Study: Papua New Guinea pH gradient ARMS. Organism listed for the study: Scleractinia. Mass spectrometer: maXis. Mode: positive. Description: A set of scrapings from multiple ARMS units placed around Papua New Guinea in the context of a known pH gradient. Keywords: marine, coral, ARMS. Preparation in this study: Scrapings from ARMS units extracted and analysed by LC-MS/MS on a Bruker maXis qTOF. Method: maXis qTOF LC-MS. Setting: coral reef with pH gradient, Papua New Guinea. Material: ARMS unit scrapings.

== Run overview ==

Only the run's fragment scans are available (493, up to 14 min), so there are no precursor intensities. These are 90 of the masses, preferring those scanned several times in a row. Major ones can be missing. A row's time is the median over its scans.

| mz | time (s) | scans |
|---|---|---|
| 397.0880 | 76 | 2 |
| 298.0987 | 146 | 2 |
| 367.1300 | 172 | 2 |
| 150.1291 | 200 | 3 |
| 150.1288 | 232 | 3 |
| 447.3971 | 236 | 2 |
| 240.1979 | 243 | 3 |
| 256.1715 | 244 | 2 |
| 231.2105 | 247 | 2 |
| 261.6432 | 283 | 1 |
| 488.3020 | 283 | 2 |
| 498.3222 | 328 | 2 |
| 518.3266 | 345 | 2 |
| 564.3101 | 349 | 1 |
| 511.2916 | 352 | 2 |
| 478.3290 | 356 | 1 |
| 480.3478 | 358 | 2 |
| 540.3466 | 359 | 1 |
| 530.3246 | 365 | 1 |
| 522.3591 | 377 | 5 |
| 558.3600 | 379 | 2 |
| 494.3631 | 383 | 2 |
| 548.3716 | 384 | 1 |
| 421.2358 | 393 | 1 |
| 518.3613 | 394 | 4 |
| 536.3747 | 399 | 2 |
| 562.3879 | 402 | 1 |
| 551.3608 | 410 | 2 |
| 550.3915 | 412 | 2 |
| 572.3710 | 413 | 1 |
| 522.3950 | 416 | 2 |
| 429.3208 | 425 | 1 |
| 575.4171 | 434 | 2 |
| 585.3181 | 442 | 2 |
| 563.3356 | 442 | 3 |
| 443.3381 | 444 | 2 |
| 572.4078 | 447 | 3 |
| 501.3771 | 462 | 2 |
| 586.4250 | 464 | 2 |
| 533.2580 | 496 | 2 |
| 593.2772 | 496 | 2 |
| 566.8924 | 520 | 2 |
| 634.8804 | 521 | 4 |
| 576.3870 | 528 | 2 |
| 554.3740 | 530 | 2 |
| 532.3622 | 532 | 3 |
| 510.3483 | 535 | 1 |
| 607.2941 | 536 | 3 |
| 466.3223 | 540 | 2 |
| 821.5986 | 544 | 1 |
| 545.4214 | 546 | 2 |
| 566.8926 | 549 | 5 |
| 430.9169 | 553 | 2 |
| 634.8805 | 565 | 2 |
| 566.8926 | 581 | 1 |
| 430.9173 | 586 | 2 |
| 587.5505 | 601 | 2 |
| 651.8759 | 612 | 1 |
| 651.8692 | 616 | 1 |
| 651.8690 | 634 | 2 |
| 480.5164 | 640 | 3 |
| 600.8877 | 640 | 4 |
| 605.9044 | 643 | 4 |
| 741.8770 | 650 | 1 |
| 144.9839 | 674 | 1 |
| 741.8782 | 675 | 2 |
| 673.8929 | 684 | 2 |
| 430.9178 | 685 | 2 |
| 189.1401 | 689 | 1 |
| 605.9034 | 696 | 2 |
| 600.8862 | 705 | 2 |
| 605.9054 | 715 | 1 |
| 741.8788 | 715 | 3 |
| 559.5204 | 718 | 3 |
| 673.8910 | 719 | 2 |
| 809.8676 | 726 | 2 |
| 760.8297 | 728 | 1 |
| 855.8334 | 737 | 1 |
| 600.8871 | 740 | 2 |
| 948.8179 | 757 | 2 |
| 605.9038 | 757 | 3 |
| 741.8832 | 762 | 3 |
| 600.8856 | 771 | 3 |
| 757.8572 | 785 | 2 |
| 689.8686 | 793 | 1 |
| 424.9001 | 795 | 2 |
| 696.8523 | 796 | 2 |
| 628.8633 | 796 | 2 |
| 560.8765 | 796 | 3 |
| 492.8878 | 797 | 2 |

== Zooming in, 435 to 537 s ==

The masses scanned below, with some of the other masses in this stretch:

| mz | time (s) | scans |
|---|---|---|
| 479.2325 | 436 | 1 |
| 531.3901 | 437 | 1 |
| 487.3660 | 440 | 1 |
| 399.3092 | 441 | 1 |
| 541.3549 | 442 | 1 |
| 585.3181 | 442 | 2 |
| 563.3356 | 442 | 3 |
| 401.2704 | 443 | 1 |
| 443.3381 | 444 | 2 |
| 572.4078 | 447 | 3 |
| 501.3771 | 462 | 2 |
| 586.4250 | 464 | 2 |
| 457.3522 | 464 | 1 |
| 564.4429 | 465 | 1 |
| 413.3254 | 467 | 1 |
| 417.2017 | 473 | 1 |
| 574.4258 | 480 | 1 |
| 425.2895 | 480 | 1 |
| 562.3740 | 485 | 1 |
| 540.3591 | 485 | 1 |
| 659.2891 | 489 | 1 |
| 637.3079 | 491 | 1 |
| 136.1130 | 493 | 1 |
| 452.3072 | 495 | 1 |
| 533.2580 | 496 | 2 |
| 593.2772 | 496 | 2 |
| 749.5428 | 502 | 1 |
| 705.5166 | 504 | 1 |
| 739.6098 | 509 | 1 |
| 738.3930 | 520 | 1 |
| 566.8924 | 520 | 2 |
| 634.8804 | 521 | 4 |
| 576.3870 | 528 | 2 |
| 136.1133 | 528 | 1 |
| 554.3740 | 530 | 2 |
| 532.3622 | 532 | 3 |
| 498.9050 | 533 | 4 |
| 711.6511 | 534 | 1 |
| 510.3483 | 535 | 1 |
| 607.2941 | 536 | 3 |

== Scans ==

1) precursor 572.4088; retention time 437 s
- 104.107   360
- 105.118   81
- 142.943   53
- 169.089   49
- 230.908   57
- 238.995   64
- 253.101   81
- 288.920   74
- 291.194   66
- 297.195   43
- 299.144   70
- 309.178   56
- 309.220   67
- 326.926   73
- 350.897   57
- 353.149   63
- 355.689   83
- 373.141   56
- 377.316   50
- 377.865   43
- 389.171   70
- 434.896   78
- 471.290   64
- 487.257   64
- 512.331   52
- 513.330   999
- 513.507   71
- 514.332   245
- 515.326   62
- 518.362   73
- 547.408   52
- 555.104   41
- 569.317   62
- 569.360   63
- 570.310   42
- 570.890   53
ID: [M+Na]+ of C29H60NO6P; a weak lead is CCCCCCCCCCCCCCCCCCOCC1(COP(=O)([O-])OCC[N+](C)(C)C)CCCO1 or something close to it.
Assigned peaks:
  104.107 C5H14NO+
  513.330 C26H51NaO6P+ loss of C3H9N

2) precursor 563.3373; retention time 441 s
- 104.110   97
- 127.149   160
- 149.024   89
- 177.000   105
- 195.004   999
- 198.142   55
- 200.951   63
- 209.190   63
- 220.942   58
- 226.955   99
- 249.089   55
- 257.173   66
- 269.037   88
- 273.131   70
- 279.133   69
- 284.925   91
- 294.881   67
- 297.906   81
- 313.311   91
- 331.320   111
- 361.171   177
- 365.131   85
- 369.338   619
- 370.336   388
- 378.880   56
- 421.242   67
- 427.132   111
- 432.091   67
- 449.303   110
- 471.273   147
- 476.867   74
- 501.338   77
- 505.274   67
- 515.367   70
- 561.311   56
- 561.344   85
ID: Ion formula probably C26H53NaO9P+.
Assigned peaks:
  127.149 C9H19+
  149.024 C8H5O3+
  209.190 C14H25O+
  313.311 C20H41O2+
  331.320 C20H43O3+
  361.171 C15H31NaO6P+
  365.131 C13H27NaO8P+
  369.338 C23H45O3+
  471.273 C21H44O9P+ loss of C5H9Na

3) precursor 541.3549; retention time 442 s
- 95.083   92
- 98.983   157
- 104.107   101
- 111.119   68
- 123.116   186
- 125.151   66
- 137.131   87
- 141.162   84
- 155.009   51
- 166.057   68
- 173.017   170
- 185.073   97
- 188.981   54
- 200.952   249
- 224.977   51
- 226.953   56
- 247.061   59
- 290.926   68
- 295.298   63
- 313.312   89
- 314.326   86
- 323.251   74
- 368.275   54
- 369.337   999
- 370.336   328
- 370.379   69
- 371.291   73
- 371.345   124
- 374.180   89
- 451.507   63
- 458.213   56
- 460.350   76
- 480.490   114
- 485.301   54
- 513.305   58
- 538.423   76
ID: A weak lead: LPG 20:0, C26H53O9P, [M+H]+. This scan alone may not settle the call.
Assigned peaks:
  95.083 C7H11+
  98.983 H4O4P+
  123.116 C9H15+
  137.131 C10H17+
  141.162 C10H21+
  155.009 C3H8O5P+
  188.981 C2H6O8P+
  295.298 C20H39O+
  313.312 C20H41O2+
  369.337 C23H45O3+
  371.291 C25H39O2+

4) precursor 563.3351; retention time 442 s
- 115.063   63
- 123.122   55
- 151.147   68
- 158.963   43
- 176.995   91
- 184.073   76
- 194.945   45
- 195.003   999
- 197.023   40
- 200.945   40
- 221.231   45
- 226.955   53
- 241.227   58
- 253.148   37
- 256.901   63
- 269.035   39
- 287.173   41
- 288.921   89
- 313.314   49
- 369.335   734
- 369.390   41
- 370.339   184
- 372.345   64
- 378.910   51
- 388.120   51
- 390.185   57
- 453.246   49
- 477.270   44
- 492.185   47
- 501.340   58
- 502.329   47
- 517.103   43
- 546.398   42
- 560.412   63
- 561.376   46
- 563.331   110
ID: Appears at about the same time as scan 3, and together they fit one molecule, C26H53O9P, as [M+H]+ there and [M+Na]+ here. So this ion is probably C26H53NaO9P+.
Assigned peaks:
  369.335 C23H45O3+
  563.331 C26H53NaO9P+ precursor

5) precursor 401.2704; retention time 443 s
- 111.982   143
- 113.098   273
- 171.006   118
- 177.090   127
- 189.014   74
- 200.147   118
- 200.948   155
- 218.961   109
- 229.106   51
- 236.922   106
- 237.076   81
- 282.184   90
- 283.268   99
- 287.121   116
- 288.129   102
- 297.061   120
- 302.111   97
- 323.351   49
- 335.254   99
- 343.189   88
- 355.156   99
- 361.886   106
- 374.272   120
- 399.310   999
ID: Ion formula probably C23H38NaO4+. This ion alone may not settle the call. Much of the strong signal is not assigned to this ion.

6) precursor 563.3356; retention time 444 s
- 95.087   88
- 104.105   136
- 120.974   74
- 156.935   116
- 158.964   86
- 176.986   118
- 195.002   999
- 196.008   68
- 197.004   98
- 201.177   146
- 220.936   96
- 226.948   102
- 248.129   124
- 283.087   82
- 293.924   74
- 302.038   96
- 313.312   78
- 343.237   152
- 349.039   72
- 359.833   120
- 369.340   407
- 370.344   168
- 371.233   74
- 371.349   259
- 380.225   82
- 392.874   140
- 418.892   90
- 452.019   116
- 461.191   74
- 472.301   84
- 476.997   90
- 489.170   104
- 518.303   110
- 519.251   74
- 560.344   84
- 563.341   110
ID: Appears at about the same time as scan 3, and the two masses fit one molecule, C26H53O9P, as [M+H]+ there and [M+Na]+ here. So this ion is probably C26H53NaO9P+.
Assigned peaks:
  313.312 C20H41O2+
  371.233 C18H37NaO4P+
  371.349 C23H47O3+

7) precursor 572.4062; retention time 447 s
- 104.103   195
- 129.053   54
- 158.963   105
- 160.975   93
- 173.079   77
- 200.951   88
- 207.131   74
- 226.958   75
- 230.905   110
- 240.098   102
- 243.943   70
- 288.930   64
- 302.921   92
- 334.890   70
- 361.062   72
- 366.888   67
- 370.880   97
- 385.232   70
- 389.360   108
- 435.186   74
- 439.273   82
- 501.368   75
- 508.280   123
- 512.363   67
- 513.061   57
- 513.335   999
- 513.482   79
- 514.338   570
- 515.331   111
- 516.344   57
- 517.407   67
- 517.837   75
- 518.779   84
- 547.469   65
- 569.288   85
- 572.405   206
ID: Ion formula probably C29H60NNaO6P+.
Structure candidates for C29H60NO6P [M+Na]+, most likely first:
  CCCCCCCCCCCCCCCCCCOCC1(COP(=O)([O-])OCC[N+](C)(C)C)CCCO1 (38%)
  2-acetyloxydocosyl 2-(trimethylazaniumyl)ethyl phosphate, CCCCCCCCCCCCCCCCCCCCC(COP(=O)([O-])OCC[N+](C)(C)C)OC(C)=O (11%)
  C=CCOCC(COP(=O)([O-])OCC[N+](C)(C)C)OCCCCCCCCCCCCCCCCCC (7%)
  not listed (44%)
Assigned peaks:
  513.335 C26H51NaO6P+ loss of C3H9N
  572.405 C29H60NNaO6P+ precursor

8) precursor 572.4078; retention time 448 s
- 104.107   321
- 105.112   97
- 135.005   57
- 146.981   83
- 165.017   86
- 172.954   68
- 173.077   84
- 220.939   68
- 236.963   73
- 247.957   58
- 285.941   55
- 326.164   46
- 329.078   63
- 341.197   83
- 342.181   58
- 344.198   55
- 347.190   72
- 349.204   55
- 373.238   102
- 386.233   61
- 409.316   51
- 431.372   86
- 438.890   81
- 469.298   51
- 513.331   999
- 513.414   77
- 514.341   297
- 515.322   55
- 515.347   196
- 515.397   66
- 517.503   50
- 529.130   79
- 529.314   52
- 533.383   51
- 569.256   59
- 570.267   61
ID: Ion formula probably C29H60NNaO6P+. This ion alone may not settle the call.
Assigned peaks:
  104.107 C5H14NO+
  146.981 C2H5NaO4P+
  342.181 C15H30NNaO4P+
  344.198 C15H32NNaO4P+
  513.331 C26H51NaO6P+ loss of C3H9N
  515.347 C26H53NaO6P+ loss of C3H7N

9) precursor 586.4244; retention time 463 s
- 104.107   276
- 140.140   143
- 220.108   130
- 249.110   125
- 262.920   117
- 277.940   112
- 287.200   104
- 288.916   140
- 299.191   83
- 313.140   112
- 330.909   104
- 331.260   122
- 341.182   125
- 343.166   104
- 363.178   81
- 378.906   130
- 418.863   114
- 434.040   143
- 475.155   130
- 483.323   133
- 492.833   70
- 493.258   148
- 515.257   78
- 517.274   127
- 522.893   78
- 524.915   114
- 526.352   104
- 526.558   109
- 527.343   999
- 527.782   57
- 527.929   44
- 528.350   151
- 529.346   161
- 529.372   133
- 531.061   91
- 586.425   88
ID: Ion formula probably C30H62NNaO6P+. This ion alone may not settle the call.
Assigned peaks:
  104.107 C5H14NO+
  341.182 C16H31NaO4P+
  343.166 C15H29NaO5P+
  483.323 C25H49NaO5P+
  527.343 C27H53NaO6P+ loss of C3H9N
  586.425 C30H62NNaO6P+ precursor

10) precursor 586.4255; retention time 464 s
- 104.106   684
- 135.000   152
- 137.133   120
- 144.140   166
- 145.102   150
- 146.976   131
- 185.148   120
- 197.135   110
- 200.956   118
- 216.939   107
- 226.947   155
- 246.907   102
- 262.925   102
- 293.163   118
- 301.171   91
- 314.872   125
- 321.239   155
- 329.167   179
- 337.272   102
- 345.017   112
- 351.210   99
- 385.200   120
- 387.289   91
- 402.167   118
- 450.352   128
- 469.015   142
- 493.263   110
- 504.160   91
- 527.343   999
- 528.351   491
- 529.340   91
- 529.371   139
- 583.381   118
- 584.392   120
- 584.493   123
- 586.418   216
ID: A weak lead: LPC O-22:1, C30H62NO6P, [M+Na]+. This ion alone may not settle the call.
Assigned peaks:
  104.106 C5H14NO+
  137.133 C10H17+
  145.102 C11H13+
  527.343 C27H53NaO6P+ loss of C3H9N
  586.418 C30H62NNaO6P+ precursor

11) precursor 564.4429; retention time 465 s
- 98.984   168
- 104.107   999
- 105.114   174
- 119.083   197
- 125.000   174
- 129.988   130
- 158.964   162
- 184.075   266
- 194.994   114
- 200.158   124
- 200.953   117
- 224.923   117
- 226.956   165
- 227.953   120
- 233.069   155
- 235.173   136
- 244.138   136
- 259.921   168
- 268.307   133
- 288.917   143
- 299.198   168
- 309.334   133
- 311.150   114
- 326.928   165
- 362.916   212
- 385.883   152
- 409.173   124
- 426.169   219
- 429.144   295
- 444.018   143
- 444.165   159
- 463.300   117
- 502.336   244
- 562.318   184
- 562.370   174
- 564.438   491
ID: Appears at about the same time as scan 10, and the two masses fit one molecule, C30H62NO6P, as [M+Na]+ there and [M+H]+ here. The ion is then C30H63NO6P+.

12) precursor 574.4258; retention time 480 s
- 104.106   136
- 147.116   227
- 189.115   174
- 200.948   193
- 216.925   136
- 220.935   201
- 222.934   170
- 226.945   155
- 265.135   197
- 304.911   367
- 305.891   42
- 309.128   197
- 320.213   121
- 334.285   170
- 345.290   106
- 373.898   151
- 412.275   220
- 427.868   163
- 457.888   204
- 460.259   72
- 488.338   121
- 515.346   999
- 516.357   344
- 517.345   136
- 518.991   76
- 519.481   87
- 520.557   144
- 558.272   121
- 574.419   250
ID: Ion formula probably C29H62NNaO6P+. This ion alone may not settle the call.
Assigned peaks:
  104.106 C5H14NO+
  515.346 C26H53NaO6P+ loss of C3H9N
  574.419 C29H62NNaO6P+ precursor

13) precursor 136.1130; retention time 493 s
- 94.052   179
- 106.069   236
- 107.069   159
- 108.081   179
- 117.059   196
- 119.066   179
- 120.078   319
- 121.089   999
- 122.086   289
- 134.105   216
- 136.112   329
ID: Ion formula C9H14N+; adduct and structure open. This scan alone may not settle the call. Much of the strong signal is not assigned to this ion.

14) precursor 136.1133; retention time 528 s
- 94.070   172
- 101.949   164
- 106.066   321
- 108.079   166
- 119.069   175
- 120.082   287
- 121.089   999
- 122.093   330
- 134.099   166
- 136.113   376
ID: Ion formula C9H14N+; adduct and structure open. Class: Pyridines and derivatives.
Assigned peaks:
  106.066 C7H8N+ loss of C2H6
  108.079 C7H10N+ loss of C2H4
  120.082 C8H10N+ loss of CH4
  136.113 C9H14N+ precursor

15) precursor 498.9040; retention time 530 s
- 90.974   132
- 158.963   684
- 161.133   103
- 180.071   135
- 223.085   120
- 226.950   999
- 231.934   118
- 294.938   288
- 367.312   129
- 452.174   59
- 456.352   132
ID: Likely salt cluster ion.

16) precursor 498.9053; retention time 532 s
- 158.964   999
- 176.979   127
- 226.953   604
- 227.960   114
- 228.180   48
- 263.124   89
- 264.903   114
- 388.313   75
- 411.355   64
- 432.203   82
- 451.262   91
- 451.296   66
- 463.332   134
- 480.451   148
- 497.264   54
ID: Likely salt cluster ion.

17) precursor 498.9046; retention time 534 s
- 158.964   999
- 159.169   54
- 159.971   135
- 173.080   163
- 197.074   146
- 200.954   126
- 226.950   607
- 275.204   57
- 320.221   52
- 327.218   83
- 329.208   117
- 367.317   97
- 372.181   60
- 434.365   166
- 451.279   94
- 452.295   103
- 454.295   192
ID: Likely salt cluster ion. This scan alone may not settle the call.

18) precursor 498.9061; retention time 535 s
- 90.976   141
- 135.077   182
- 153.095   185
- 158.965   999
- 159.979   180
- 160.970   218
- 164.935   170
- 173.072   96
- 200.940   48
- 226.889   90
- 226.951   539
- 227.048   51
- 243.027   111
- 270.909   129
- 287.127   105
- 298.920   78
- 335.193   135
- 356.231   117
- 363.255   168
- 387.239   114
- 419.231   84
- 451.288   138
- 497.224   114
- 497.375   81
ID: Likely inorganic or metal-containing ion. This scan alone may not settle the call.

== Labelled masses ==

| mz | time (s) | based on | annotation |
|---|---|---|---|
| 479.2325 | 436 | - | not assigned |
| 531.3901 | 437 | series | probably an ethoxylated polymer, in a series with steps of C2H4O |
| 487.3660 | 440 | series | probably an ethoxylated polymer, in a series with steps of C2H4O |
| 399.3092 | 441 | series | probably an ethoxylated polymer, in a series with steps of C2H4O |
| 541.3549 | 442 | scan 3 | tentatively LPG 20:0, C26H53O9P [M+H]+ |
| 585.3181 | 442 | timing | probably [M+2Na-H]+ of the molecule that gives 541.3549 (tentatively LPG 20:0) |
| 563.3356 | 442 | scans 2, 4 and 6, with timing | probably [M+Na]+ of the molecule that gives 541.3549 (tentatively LPG 20:0) |
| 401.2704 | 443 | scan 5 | tentatively C23H38NaO4+ (the spectrum may be mixed) |
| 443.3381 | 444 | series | probably an ethoxylated polymer, in a series with steps of C2H4O |
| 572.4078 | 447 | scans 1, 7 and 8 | tentatively CCCCCCCCCCCCCCCCCCOCC1(COP(=O)([O-])OCC[N+](C)(C)C)CCCO1 or an isomer, C29H60NO6P [M+Na]+ |
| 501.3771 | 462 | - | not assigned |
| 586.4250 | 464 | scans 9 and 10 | tentatively LPC O-22:1, C30H62NO6P [M+Na]+ |
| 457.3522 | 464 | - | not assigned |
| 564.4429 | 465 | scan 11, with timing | probably [M+H]+ of the molecule that gives 586.4250 (tentatively LPC O-22:1) |
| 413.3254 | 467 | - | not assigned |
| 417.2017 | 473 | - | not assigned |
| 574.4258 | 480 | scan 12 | tentatively C29H62NNaO6P+ |
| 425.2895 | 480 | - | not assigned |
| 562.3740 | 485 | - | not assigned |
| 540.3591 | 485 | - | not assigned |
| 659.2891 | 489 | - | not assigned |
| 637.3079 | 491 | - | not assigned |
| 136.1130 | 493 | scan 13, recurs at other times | probably C9H14N+ (the spectrum may be mixed) (perhaps background, or a peak's tail) |
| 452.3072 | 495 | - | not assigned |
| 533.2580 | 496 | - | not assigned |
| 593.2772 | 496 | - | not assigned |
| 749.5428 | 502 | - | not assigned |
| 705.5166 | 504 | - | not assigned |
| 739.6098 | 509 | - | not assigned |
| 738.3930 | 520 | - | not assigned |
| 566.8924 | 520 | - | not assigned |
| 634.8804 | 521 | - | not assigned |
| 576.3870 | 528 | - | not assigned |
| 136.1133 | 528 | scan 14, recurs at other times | C9H14N+ (perhaps background, or a peak's tail) |
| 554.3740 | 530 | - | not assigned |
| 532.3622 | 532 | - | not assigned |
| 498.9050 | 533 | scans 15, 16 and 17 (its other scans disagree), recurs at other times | probably a salt cluster ion (perhaps background, or a peak's tail) |
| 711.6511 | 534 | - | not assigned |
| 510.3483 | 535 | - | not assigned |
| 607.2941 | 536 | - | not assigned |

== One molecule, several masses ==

- At 442 s, 3 masses probably come from one molecule, tentatively LPG 20:0 (C26H53O9P): 541.3549 [M+H]+, 563.3356 [M+Na]+ and 585.3181 [M+2Na-H]+.
- At 464 s, 2 masses probably come from one molecule, tentatively LPC O-22:1 (C30H62NO6P): 586.4250 [M+Na]+ and 564.4429 [M+H]+.